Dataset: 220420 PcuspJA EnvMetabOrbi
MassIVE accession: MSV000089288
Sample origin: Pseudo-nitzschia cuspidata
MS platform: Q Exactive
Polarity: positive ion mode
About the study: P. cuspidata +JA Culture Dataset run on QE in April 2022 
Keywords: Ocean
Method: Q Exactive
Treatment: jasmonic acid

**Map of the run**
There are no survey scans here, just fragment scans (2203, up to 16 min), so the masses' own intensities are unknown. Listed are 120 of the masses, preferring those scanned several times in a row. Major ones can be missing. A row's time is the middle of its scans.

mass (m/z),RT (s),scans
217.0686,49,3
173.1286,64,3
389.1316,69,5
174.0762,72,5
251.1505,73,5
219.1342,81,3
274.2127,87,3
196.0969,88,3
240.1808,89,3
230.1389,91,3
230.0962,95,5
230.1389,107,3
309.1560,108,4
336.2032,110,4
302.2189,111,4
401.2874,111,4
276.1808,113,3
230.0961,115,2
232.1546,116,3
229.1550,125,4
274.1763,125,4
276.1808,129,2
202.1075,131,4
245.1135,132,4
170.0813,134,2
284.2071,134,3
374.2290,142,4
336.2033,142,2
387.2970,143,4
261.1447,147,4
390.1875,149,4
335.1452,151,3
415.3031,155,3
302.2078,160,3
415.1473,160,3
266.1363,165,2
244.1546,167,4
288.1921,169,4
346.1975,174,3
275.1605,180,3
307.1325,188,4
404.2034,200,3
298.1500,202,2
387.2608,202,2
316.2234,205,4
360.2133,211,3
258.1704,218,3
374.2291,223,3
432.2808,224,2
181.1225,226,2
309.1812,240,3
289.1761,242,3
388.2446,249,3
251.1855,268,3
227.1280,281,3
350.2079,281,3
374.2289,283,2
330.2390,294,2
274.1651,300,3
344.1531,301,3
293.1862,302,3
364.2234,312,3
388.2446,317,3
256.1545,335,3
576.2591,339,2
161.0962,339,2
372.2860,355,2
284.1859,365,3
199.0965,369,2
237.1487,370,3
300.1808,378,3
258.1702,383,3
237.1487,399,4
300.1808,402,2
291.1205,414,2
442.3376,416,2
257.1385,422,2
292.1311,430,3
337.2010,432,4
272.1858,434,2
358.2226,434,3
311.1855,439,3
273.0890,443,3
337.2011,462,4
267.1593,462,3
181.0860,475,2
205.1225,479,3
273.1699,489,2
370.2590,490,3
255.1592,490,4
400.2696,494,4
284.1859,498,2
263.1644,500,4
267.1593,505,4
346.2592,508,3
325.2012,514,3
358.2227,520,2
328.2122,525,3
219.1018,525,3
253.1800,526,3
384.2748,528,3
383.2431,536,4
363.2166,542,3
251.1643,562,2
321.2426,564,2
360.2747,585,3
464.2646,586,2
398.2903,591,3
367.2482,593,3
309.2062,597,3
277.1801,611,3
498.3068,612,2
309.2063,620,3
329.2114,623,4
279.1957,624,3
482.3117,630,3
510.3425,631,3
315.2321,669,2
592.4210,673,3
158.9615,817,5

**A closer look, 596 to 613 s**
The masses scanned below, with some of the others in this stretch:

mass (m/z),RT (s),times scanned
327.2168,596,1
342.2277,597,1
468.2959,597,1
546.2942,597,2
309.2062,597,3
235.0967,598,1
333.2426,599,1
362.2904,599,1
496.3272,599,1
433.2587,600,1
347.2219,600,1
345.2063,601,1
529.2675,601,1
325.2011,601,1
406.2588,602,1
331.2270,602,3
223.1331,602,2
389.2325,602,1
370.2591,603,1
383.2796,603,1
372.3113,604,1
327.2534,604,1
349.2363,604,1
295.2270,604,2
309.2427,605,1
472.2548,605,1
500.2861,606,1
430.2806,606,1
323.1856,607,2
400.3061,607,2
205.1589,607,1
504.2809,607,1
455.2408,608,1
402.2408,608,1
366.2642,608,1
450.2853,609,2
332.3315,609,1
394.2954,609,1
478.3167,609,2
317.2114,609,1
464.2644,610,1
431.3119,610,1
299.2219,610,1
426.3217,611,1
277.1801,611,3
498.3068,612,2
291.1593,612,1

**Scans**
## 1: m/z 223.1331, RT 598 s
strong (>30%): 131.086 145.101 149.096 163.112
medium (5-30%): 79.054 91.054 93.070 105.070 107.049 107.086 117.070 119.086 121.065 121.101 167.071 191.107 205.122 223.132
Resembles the [M+H]+ spectrum of Methyl jasmonate (CCC=CCC1C(=O)CCC1CC(=O)OC, m/z 225.1485); the precursor differs by -H2. 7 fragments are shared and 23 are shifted. That gives C13H18O3 ([M+H]+). Suggests two fewer hydrogens (one more ring or double bond). Treat the relationship as a lead only.
Fragment ions:
- m/z 79.054 C6H7+
- m/z 91.054 C7H7+
- m/z 93.070 C7H9+
- m/z 105.070 C8H9+
- m/z 107.049 C7H7O+
- m/z 107.086 C8H11+
- m/z 117.070 C9H9+
- m/z 119.086 C9H11+
- m/z 121.065 C8H9O+
- m/z 131.086 C10H11+
- m/z 145.101 C11H13+
- m/z 149.096 C10H13O+
- m/z 163.112 C11H15O+
- m/z 167.071 C9H11O3+
- m/z 191.107 C12H15O2+
- m/z 205.122 C13H17O2+
- m/z 223.132 C13H19O3+ precursor

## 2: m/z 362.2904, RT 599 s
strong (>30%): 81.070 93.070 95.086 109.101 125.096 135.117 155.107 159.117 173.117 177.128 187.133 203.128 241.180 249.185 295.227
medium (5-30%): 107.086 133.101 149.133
Ion formula probably C19H40NO5+.
Fragment ions:
- m/z 81.070 C6H9+
- m/z 93.070 C7H9+
- m/z 95.086 C7H11+
- m/z 107.086 C8H11+
- m/z 109.101 C8H13+
- m/z 125.096 C8H13O+
- m/z 135.117 C10H15+
- m/z 149.133 C11H17+
- m/z 155.107 C9H15O2+
- m/z 159.117 C12H15+
- m/z 173.117 C9H17O3+
- m/z 177.128 C12H17O+
- m/z 187.133 C10H19O3+
- m/z 203.128 C10H19O4+
- m/z 249.185 C16H25O2+
- m/z 295.227 C18H31O3+

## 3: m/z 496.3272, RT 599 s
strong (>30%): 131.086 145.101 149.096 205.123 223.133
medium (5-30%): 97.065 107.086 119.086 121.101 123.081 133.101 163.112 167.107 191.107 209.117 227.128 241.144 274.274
Likely formula C27H42O7 ([M+NH4]+, ion C27H46NO7+).
Fragment ions:
- m/z 97.065 C6H9O+
- m/z 107.086 C8H11+
- m/z 119.086 C9H11+
- m/z 131.086 C10H11+
- m/z 145.101 C11H13+
- m/z 149.096 C10H13O+
- m/z 163.112 C11H15O+
- m/z 167.107 C10H15O2+
- m/z 191.107 C12H15O2+
- m/z 205.123 C13H17O2+
- m/z 209.117 C12H17O3+
- m/z 223.133 C13H19O3+
- m/z 227.128 C12H19O4+
- m/z 241.144 C13H21O4+
- m/z 274.274 C16H36NO2+

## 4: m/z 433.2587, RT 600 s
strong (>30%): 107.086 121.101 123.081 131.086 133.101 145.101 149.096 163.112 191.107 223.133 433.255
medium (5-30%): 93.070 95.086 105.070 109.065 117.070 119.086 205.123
Likely formula C25H36O6 ([M+H]+, ion C25H37O6+).
Fragment ions:
- m/z 93.070 C7H9+
- m/z 95.086 C7H11+
- m/z 105.070 C8H9+
- m/z 107.086 C8H11+
- m/z 109.065 C7H9O+
- m/z 117.070 C9H9+
- m/z 119.086 C9H11+
- m/z 131.086 C10H11+
- m/z 145.101 C11H13+
- m/z 149.096 C10H13O+
- m/z 163.112 C11H15O+
- m/z 191.107 C12H15O2+
- m/z 205.123 C13H17O2+
- m/z 223.133 C13H19O3+
- m/z 433.255 C25H37O6+ precursor

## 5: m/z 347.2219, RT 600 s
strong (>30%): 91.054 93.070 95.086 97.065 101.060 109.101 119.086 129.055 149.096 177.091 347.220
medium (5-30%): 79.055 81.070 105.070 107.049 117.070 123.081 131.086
Ion formula C21H31O4+; adduct and structure open.
Fragment ions:
- m/z 79.055 C6H7+
- m/z 81.070 C6H9+
- m/z 91.054 C7H7+
- m/z 93.070 C7H9+
- m/z 95.086 C7H11+
- m/z 97.065 C6H9O+
- m/z 101.060 C5H9O2+
- m/z 105.070 C8H9+
- m/z 107.049 C7H7O+
- m/z 109.101 C8H13+
- m/z 117.070 C9H9+
- m/z 119.086 C9H11+
- m/z 129.055 C6H9O3+
- m/z 131.086 C10H11+
- m/z 149.096 C10H13O+
- m/z 177.091 C11H13O2+
- m/z 347.220 C21H31O4+ precursor

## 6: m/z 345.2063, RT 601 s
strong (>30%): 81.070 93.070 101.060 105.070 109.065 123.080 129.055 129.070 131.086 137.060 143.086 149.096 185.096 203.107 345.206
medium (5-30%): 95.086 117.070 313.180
Ion formula C21H29O4+; adduct and structure open.
Fragment ions:
- m/z 81.070 C6H9+
- m/z 93.070 C7H9+
- m/z 95.086 C7H11+
- m/z 101.060 C5H9O2+
- m/z 105.070 C8H9+
- m/z 109.065 C7H9O+
- m/z 117.070 C9H9+
- m/z 129.055 C6H9O3+
- m/z 129.070 C10H9+
- m/z 131.086 C10H11+
- m/z 137.060 C8H9O2+
- m/z 143.086 C11H11+
- m/z 149.096 C10H13O+
- m/z 185.096 C13H13O+
- m/z 203.107 C13H15O2+
- m/z 313.180 C20H25O3+
- m/z 345.206 C21H29O4+ precursor

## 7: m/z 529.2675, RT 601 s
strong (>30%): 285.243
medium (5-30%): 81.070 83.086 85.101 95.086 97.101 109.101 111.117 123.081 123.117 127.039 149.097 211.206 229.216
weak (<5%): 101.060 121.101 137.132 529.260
Probably SQMG 14:0, C23H44O11S, as [M+H]+.
Fragment ions:
- m/z 81.070 C6H9+
- m/z 83.086 C6H11+
- m/z 85.101 C6H13+
- m/z 95.086 C7H11+
- m/z 97.101 C7H13+
- m/z 101.060 C5H9O2+
- m/z 109.101 C8H13+
- m/z 111.117 C8H15+
- m/z 123.117 C9H15+
- m/z 127.039 C6H7O3+
- m/z 137.132 C10H17+
- m/z 149.097 C10H13O+
- m/z 211.206 C14H27O+
- m/z 229.216 C14H29O2+
- m/z 285.243 C17H33O3+

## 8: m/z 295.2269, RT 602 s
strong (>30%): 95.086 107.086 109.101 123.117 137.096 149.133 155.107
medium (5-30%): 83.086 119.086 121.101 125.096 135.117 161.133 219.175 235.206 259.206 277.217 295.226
Ion formula C18H31O3+; adduct and structure open.
Fragment ions:
- m/z 83.086 C6H11+
- m/z 95.086 C7H11+
- m/z 107.086 C8H11+
- m/z 109.101 C8H13+
- m/z 119.086 C9H11+
- m/z 123.117 C9H15+
- m/z 125.096 C8H13O+
- m/z 135.117 C10H15+
- m/z 137.096 C9H13O+
- m/z 149.133 C11H17+
- m/z 155.107 C9H15O2+
- m/z 161.133 C12H17+
- m/z 219.175 C15H23O+
- m/z 235.206 C16H27O+
- m/z 259.206 C18H27O+
- m/z 277.217 C18H29O2+
- m/z 295.226 C18H31O3+ precursor

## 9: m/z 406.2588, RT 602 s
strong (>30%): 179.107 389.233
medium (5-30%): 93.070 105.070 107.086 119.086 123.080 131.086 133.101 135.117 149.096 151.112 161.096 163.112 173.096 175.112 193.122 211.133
Likely formula C23H32O5 ([M+NH4]+, ion C23H36NO5+).
Fragment ions:
- m/z 93.070 C7H9+
- m/z 105.070 C8H9+
- m/z 107.086 C8H11+
- m/z 119.086 C9H11+
- m/z 131.086 C10H11+
- m/z 135.117 C10H15+
- m/z 149.096 C10H13O+
- m/z 151.112 C10H15O+
- m/z 161.096 C11H13O+
- m/z 163.112 C11H15O+
- m/z 173.096 C12H13O+
- m/z 175.112 C12H15O+
- m/z 179.107 C11H15O2+
- m/z 193.122 C12H17O2+
- m/z 211.133 C12H19O3+
- m/z 389.233 C23H33O5+

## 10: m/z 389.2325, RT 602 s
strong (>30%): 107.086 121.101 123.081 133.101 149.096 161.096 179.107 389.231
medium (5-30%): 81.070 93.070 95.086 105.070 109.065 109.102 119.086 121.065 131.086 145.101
Appears at about the same time as scan 9, and together they fit one molecule, C23H32O5, as [M+NH4]+ there and [M+H]+ here. That would make the ion C23H33O5+.
Fragment ions:
- m/z 81.070 C6H9+
- m/z 93.070 C7H9+
- m/z 95.086 C7H11+
- m/z 105.070 C8H9+
- m/z 107.086 C8H11+
- m/z 109.065 C7H9O+
- m/z 109.102 C8H13+
- m/z 119.086 C9H11+
- m/z 121.065 C8H9O+
- m/z 131.086 C10H11+
- m/z 145.101 C11H13+
- m/z 149.096 C10H13O+
- m/z 161.096 C11H13O+
- m/z 179.107 C11H15O2+
- m/z 389.231 C23H33O5+ precursor

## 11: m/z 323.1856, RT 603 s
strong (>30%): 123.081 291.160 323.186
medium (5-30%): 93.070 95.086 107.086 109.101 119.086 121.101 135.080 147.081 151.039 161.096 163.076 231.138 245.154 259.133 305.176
Ion formula C18H27O5+; adduct and structure open.
Fragment ions:
- m/z 93.070 C7H9+
- m/z 95.086 C7H11+
- m/z 107.086 C8H11+
- m/z 109.101 C8H13+
- m/z 119.086 C9H11+
- m/z 135.080 C9H11O+
- m/z 147.081 C10H11O+
- m/z 151.039 C8H7O3+
- m/z 161.096 C11H13O+
- m/z 163.076 C10H11O2+
- m/z 231.138 C15H19O2+
- m/z 245.154 C16H21O2+
- m/z 259.133 C16H19O3+
- m/z 291.160 C17H23O4+
- m/z 305.176 C18H25O4+
- m/z 323.186 C18H27O5+ precursor

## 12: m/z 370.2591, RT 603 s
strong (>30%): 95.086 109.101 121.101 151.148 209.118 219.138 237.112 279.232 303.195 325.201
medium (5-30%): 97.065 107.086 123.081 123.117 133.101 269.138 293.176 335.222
Ion formula probably C20H36NO5+.
Fragment ions:
- m/z 95.086 C7H11+
- m/z 97.065 C6H9O+
- m/z 107.086 C8H11+
- m/z 109.101 C8H13+
- m/z 123.117 C9H15+
- m/z 151.148 C11H19+
- m/z 209.118 C12H17O3+
- m/z 269.138 C14H21O5+
- m/z 279.232 C18H31O2+
- m/z 293.176 C17H25O4+
- m/z 303.195 C19H27O3+
- m/z 325.201 C18H29O5+
- m/z 335.222 C20H31O4+

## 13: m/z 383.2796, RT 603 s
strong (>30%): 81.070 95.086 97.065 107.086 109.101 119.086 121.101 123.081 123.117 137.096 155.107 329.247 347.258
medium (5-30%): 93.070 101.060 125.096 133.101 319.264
Ion formula C22H39O5+; adduct and structure open.
Fragment ions:
- m/z 81.070 C6H9+
- m/z 93.070 C7H9+
- m/z 95.086 C7H11+
- m/z 97.065 C6H9O+
- m/z 101.060 C5H9O2+
- m/z 107.086 C8H11+
- m/z 109.101 C8H13+
- m/z 119.086 C9H11+
- m/z 123.117 C9H15+
- m/z 125.096 C8H13O+
- m/z 137.096 C9H13O+
- m/z 155.107 C9H15O2+
- m/z 319.264 C21H35O2+
- m/z 329.247 C22H33O2+
- m/z 347.258 C22H35O3+

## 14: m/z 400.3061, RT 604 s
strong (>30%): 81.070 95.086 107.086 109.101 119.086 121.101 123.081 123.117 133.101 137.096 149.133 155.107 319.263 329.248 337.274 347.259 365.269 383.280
Ion formula C22H42NO5+; adduct and structure open.
Fragment ions:
- m/z 81.070 C6H9+
- m/z 95.086 C7H11+
- m/z 107.086 C8H11+
- m/z 109.101 C8H13+
- m/z 119.086 C9H11+
- m/z 123.117 C9H15+
- m/z 137.096 C9H13O+
- m/z 149.133 C11H17+
- m/z 155.107 C9H15O2+
- m/z 319.263 C21H35O2+
- m/z 329.248 C22H33O2+
- m/z 337.274 C21H37O3+
- m/z 347.259 C22H35O3+
- m/z 365.269 C22H37O4+
- m/z 383.280 C22H39O5+

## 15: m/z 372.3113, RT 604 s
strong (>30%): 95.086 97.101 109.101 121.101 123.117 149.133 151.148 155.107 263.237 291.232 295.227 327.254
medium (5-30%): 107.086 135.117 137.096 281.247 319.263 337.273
Ion formula C21H42NO4+; adduct and structure open.
Fragment ions:
- m/z 95.086 C7H11+
- m/z 97.101 C7H13+
- m/z 107.086 C8H11+
- m/z 109.101 C8H13+
- m/z 123.117 C9H15+
- m/z 135.117 C10H15+
- m/z 137.096 C9H13O+
- m/z 149.133 C11H17+
- m/z 151.148 C11H19+
- m/z 155.107 C9H15O2+
- m/z 263.237 C18H31O+
- m/z 281.247 C18H33O2+
- m/z 291.232 C19H31O2+
- m/z 295.227 C18H31O3+
- m/z 319.263 C21H35O2+
- m/z 327.254 C19H35O4+
- m/z 337.273 C21H37O3+

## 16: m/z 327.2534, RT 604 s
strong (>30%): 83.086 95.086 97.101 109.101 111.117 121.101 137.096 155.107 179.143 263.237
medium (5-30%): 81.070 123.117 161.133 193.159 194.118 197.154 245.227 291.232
Level 3: related to FA 18:2, with +CH2O2 (+46.0055 Da). (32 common, 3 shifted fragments) Ion C19H35O4+, neutral C19H34O4. The scaffold is a hypothesis.
Fragment ions:
- m/z 81.070 C6H9+
- m/z 83.086 C6H11+
- m/z 95.086 C7H11+
- m/z 97.101 C7H13+
- m/z 109.101 C8H13+
- m/z 111.117 C8H15+
- m/z 123.117 C9H15+
- m/z 137.096 C9H13O+
- m/z 155.107 C9H15O2+
- m/z 161.133 C12H17+
- m/z 179.143 C12H19O+
- m/z 193.159 C13H21O+
- m/z 197.154 C12H21O2+
- m/z 245.227 C18H29+
- m/z 263.237 C18H31O+
- m/z 291.232 C19H31O2+

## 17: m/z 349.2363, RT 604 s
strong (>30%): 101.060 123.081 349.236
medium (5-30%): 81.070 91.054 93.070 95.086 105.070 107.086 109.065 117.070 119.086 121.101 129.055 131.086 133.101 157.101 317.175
Likely formula C19H34O4 ([M+Na]+, ion C19H34NaO4+). Another ion of the same compound would help confirm this.
Fragment ions:
- m/z 81.070 C6H9+
- m/z 91.054 C7H7+
- m/z 93.070 C7H9+
- m/z 95.086 C7H11+
- m/z 101.060 C5H9O2+
- m/z 105.070 C8H9+
- m/z 107.086 C8H11+
- m/z 109.065 C7H9O+
- m/z 117.070 C9H9+
- m/z 119.086 C9H11+
- m/z 129.055 C6H9O3+
- m/z 131.086 C10H11+
- m/z 157.101 C12H13+
- m/z 349.236 C19H34NaO4+ precursor

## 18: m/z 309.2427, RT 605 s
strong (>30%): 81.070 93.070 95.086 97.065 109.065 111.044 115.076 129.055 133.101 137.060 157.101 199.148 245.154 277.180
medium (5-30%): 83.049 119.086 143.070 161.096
Ion formula probably C19H33O3+.
Fragment ions:
- m/z 81.070 C6H9+
- m/z 83.049 C5H7O+
- m/z 93.070 C7H9+
- m/z 95.086 C7H11+
- m/z 97.065 C6H9O+
- m/z 109.065 C7H9O+
- m/z 111.044 C6H7O2+
- m/z 115.076 C6H11O2+
- m/z 119.086 C9H11+
- m/z 129.055 C6H9O3+
- m/z 137.060 C8H9O2+
- m/z 143.070 C7H11O3+
- m/z 157.101 C12H13+
- m/z 161.096 C11H13O+

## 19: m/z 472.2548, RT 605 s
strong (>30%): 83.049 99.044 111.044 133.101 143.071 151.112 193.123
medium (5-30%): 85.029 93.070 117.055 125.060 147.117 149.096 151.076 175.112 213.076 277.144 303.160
Ion formula probably C23H38NO9+.
Fragment ions:
- m/z 83.049 C5H7O+
- m/z 85.029 C4H5O2+
- m/z 93.070 C7H9+
- m/z 99.044 C5H7O2+
- m/z 111.044 C6H7O2+
- m/z 117.055 C5H9O3+
- m/z 125.060 C7H9O2+
- m/z 143.071 C7H11O3+
- m/z 147.117 C11H15+
- m/z 149.096 C10H13O+
- m/z 151.076 C9H11O2+
- m/z 151.112 C10H15O+
- m/z 175.112 C12H15O+
- m/z 193.123 C12H17O2+
- m/z 213.076 C10H13O5+
- m/z 277.144 C16H21O4+

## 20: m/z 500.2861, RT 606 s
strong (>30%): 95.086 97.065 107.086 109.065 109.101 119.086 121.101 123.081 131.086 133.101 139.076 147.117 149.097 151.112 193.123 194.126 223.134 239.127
Ion formula probably C25H42NO9+.
Fragment ions:
- m/z 95.086 C7H11+
- m/z 97.065 C6H9O+
- m/z 107.086 C8H11+
- m/z 109.065 C7H9O+
- m/z 109.101 C8H13+
- m/z 119.086 C9H11+
- m/z 131.086 C10H11+
- m/z 139.076 C8H11O2+
- m/z 147.117 C11H15+
- m/z 149.097 C10H13O+
- m/z 151.112 C10H15O+
- m/z 193.123 C12H17O2+
- m/z 223.134 C13H19O3+

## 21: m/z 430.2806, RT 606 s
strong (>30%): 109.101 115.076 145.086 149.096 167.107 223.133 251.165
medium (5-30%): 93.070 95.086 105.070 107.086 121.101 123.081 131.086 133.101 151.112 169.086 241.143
Likely formula C22H36O7 ([M+NH4]+, ion C22H40NO7+).
Fragment ions:
- m/z 93.070 C7H9+
- m/z 95.086 C7H11+
- m/z 105.070 C8H9+
- m/z 107.086 C8H11+
- m/z 109.101 C8H13+
- m/z 115.076 C6H11O2+
- m/z 131.086 C10H11+
- m/z 145.086 C7H13O3+
- m/z 149.096 C10H13O+
- m/z 151.112 C10H15O+
- m/z 167.107 C10H15O2+
- m/z 169.086 C9H13O3+
- m/z 223.133 C13H19O3+
- m/z 241.143 C13H21O4+
- m/z 251.165 C15H23O3+

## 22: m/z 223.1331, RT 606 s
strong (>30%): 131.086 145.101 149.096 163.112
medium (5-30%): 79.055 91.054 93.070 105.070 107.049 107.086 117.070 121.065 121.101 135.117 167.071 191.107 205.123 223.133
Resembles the [M+H]+ spectrum of Methyl jasmonate (CCC=CCC1C(=O)CCC1CC(=O)OC, m/z 225.1485); the precursor differs by -H2. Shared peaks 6, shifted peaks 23. That gives C13H18O3 ([M+H]+). Most simply two fewer hydrogens (one more ring or double bond), position undetermined. Treat the relationship as a lead only.
Fragment ions:
- m/z 79.055 C6H7+
- m/z 91.054 C7H7+
- m/z 93.070 C7H9+
- m/z 105.070 C8H9+
- m/z 107.049 C7H7O+
- m/z 107.086 C8H11+
- m/z 117.070 C9H9+
- m/z 121.065 C8H9O+
- m/z 131.086 C10H11+
- m/z 145.101 C11H13+
- m/z 149.096 C10H13O+
- m/z 163.112 C11H15O+
- m/z 167.071 C9H11O3+
- m/z 191.107 C12H15O2+
- m/z 205.123 C13H17O2+
- m/z 223.133 C13H19O3+ precursor

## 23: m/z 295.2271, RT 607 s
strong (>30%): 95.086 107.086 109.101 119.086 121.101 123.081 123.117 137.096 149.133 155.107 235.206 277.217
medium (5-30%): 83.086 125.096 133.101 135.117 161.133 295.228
Ion formula C18H31O3+; adduct and structure open.
Fragment ions:
- m/z 83.086 C6H11+
- m/z 95.086 C7H11+
- m/z 107.086 C8H11+
- m/z 109.101 C8H13+
- m/z 119.086 C9H11+
- m/z 123.117 C9H15+
- m/z 125.096 C8H13O+
- m/z 135.117 C10H15+
- m/z 137.096 C9H13O+
- m/z 149.133 C11H17+
- m/z 155.107 C9H15O2+
- m/z 161.133 C12H17+
- m/z 235.206 C16H27O+
- m/z 277.217 C18H29O2+
- m/z 295.228 C18H31O3+ precursor

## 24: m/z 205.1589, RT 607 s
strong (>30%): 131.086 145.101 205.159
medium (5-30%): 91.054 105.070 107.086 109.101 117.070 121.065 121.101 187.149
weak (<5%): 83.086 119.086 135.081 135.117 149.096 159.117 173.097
Ion formula C14H21O+; adduct and structure open.
Fragment ions:
- m/z 83.086 C6H11+
- m/z 91.054 C7H7+
- m/z 105.070 C8H9+
- m/z 107.086 C8H11+
- m/z 109.101 C8H13+
- m/z 117.070 C9H9+
- m/z 119.086 C9H11+
- m/z 121.065 C8H9O+
- m/z 131.086 C10H11+
- m/z 135.081 C9H11O+
- m/z 135.117 C10H15+
- m/z 145.101 C11H13+
- m/z 149.096 C10H13O+
- m/z 159.117 C12H15+
- m/z 187.149 C14H19+
- m/z 205.159 C14H21O+ precursor

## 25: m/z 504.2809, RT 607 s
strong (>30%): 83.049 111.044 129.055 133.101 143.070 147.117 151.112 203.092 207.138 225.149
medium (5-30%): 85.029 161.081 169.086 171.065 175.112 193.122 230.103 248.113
Ion formula C24H42NO10+; adduct and structure open.
Fragment ions:
- m/z 83.049 C5H7O+
- m/z 85.029 C4H5O2+
- m/z 111.044 C6H7O2+
- m/z 129.055 C6H9O3+
- m/z 143.070 C7H11O3+
- m/z 147.117 C11H15+
- m/z 151.112 C10H15O+
- m/z 161.081 C7H13O4+
- m/z 169.086 C9H13O3+
- m/z 171.065 C8H11O4+
- m/z 175.112 C12H15O+
- m/z 193.122 C12H17O2+
- m/z 203.092 C9H15O5+
- m/z 207.138 C13H19O2+
- m/z 225.149 C13H21O3+
- m/z 230.103 C10H16NO5+
- m/z 248.113 C10H18NO6+

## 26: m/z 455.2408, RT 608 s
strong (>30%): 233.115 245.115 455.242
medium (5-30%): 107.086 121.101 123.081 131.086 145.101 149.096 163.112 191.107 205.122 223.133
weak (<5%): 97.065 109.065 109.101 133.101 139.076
Likely formula C25H36O6 ([M+Na]+, ion C25H36NaO6+).
Fragment ions:
- m/z 97.065 C6H9O+
- m/z 107.086 C8H11+
- m/z 109.065 C7H9O+
- m/z 109.101 C8H13+
- m/z 131.086 C10H11+
- m/z 139.076 C8H11O2+
- m/z 145.101 C11H13+
- m/z 149.096 C10H13O+
- m/z 163.112 C11H15O+
- m/z 191.107 C12H15O2+
- m/z 205.122 C13H17O2+
- m/z 223.133 C13H19O3+
- m/z 233.115 C12H18NaO3+
- m/z 245.115 C13H18NaO3+
- m/z 455.242 C25H36NaO6+ precursor

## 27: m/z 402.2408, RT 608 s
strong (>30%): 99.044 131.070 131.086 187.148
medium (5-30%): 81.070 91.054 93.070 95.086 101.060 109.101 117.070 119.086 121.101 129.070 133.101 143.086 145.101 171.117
Fragments with one fitting formula: 171.117 C13H15+, 145.101 C11H13+, 143.086 C11H11+, 131.086 C10H11+, 131.070 C6H11O3+, 129.070 C10H9+, 119.086 C9H11+, 117.070 C9H9+, 109.101 C8H13+, 101.060 C5H9O2+, 99.044 C5H7O2+, 95.086 C7H11+, 93.070 C7H9+, 91.054 C7H7+, 81.070 C6H9+. Formula candidates: C20H37NO5P+ 0.22. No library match.

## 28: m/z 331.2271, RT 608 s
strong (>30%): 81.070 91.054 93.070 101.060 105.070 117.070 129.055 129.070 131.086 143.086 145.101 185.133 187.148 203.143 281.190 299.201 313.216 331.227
Ion formula C21H31O3+; adduct and structure open.
Fragment ions:
- m/z 81.070 C6H9+
- m/z 91.054 C7H7+
- m/z 93.070 C7H9+
- m/z 101.060 C5H9O2+
- m/z 105.070 C8H9+
- m/z 117.070 C9H9+
- m/z 129.055 C6H9O3+
- m/z 129.070 C10H9+
- m/z 131.086 C10H11+
- m/z 143.086 C11H11+
- m/z 145.101 C11H13+
- m/z 185.133 C14H17+
- m/z 187.148 C14H19+
- m/z 203.143 C14H19O+
- m/z 281.190 C20H25O+
- m/z 299.201 C20H27O2+
- m/z 313.216 C21H29O2+
- m/z 331.227 C21H31O3+ precursor

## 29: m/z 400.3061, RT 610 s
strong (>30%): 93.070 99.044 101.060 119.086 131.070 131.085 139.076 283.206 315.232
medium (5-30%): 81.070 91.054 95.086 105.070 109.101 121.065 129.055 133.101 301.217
Likely formula C22H38O5 ([M+NH4]+, ion C22H42NO5+).
Fragment ions:
- m/z 81.070 C6H9+
- m/z 91.054 C7H7+
- m/z 93.070 C7H9+
- m/z 95.086 C7H11+
- m/z 99.044 C5H7O2+
- m/z 101.060 C5H9O2+
- m/z 105.070 C8H9+
- m/z 109.101 C8H13+
- m/z 119.086 C9H11+
- m/z 121.065 C8H9O+
- m/z 129.055 C6H9O3+
- m/z 131.070 C6H11O3+
- m/z 131.085 C10H11+
- m/z 139.076 C8H11O2+
- m/z 283.206 C20H27O+
- m/z 301.217 C20H29O2+
- m/z 315.232 C21H31O2+

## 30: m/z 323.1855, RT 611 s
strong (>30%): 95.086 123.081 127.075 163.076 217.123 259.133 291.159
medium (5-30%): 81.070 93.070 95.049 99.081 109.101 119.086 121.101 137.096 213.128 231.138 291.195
Likely formula C18H26O5 ([M+H]+, ion C18H27O5+).
Fragment ions:
- m/z 81.070 C6H9+
- m/z 93.070 C7H9+
- m/z 95.049 C6H7O+
- m/z 95.086 C7H11+
- m/z 99.081 C6H11O+
- m/z 109.101 C8H13+
- m/z 119.086 C9H11+
- m/z 127.075 C7H11O2+
- m/z 137.096 C9H13O+
- m/z 163.076 C10H11O2+
- m/z 213.128 C15H17O+
- m/z 217.123 C14H17O2+
- m/z 231.138 C15H19O2+
- m/z 259.133 C16H19O3+
- m/z 291.159 C17H23O4+
Ranked candidates for C18H26O5 [M+H]+:
- 6% CCC=CC=CC1(C)OC(CC(C)OC)=C(C(=O)OCC)C1=O
- 6% dimethyl 5-(4-hydroxyphenyl)-5-methylnonanedioate, COC(=O)CCCC(C)(CCCC(=O)OC)c1ccc(O)cc1
- 88% other

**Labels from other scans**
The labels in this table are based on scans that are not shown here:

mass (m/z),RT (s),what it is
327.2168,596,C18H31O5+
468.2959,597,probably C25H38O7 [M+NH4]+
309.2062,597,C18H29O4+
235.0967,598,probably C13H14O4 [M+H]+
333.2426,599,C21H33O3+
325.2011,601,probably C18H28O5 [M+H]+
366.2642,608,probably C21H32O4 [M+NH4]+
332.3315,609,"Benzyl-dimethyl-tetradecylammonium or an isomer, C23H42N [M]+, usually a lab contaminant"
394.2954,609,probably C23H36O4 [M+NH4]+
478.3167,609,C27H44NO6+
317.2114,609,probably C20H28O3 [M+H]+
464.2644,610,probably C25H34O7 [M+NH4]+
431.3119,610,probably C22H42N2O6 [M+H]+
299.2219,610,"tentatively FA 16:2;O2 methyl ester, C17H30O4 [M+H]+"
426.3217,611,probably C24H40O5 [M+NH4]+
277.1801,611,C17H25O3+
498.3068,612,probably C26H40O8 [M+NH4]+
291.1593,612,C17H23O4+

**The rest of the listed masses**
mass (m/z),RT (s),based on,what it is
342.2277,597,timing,probably [M+NH4]+ of the molecule that gives 325.2011 (C18H28O5)
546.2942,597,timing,probably [M+NH4]+ of the molecule that gives 529.2675 (likely SQMG 14:0)
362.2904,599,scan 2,tentatively C19H40NO5+
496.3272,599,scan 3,probably C27H42O7 [M+NH4]+
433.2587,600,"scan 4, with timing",probably [M+H-H2O]+ of the molecule that gives 468.2959 (C25H38O7)
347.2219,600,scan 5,C21H31O4+
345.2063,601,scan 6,C21H29O4+
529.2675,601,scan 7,"likely SQMG 14:0, C23H44O11S [M+H]+"
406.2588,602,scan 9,probably C23H32O5 [M+NH4]+
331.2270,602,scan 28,C21H31O3+
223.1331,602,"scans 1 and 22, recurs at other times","probably C13H18O3 [M+H]+ (perhaps background, or a peak's tail)"
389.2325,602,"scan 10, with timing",probably [M+H]+ of the molecule that gives 406.2588 (C23H32O5)
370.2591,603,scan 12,tentatively C20H36NO5+
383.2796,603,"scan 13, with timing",probably [M+H]+ of the molecule that gives 400.3061 (C22H38O5)
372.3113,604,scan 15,C21H42NO4+
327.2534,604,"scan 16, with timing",probably [M+H]+ of the molecule that gives 349.2363 (C19H34O4)
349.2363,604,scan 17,probably C19H34O4 [M+Na]+
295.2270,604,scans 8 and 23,C18H31O3+
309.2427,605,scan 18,tentatively C19H33O3+
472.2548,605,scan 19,tentatively C23H38NO9+
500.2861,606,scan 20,tentatively C25H42NO9+
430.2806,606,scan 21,probably C22H36O7 [M+NH4]+
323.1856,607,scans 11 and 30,probably C18H26O5 [M+H]+
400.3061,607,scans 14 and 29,probably C22H38O5 [M+NH4]+
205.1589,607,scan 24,C14H21O+
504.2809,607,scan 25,C24H42NO10+
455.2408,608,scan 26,probably C25H36O6 [M+Na]+
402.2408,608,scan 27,unknown
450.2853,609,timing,probably [M+NH4]+ of the molecule that gives 455.2408 (C25H36O6)

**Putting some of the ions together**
- At 597 s, 2 masses probably come from one molecule, C25H38O7: 468.2959 [M+NH4]+ and 433.2587 [M+H-H2O]+.
- At 601 s, 2 masses probably come from one molecule, likely SQMG 14:0 (C23H44O11S): 529.2675 [M+H]+ and 546.2942 [M+NH4]+.
- At 601 s, 2 masses probably come from one molecule, C18H28O5: 325.2011 [M+H]+ and 342.2277 [M+NH4]+.
- At 602 s, 2 masses probably come from one molecule, C23H32O5: 406.2588 [M+NH4]+ and 389.2325 [M+H]+.
- At 604 s, 2 masses probably come from one molecule, C19H34O4: 349.2363 [M+Na]+ and 327.2534 [M+H]+.
- At 607 s, 2 masses probably come from one molecule, C22H38O5: 400.3061 [M+NH4]+ and 383.2796 [M+H]+.
- At 608 s, 2 masses probably come from one molecule, C25H36O6: 455.2408 [M+Na]+ and 450.2853 [M+NH4]+.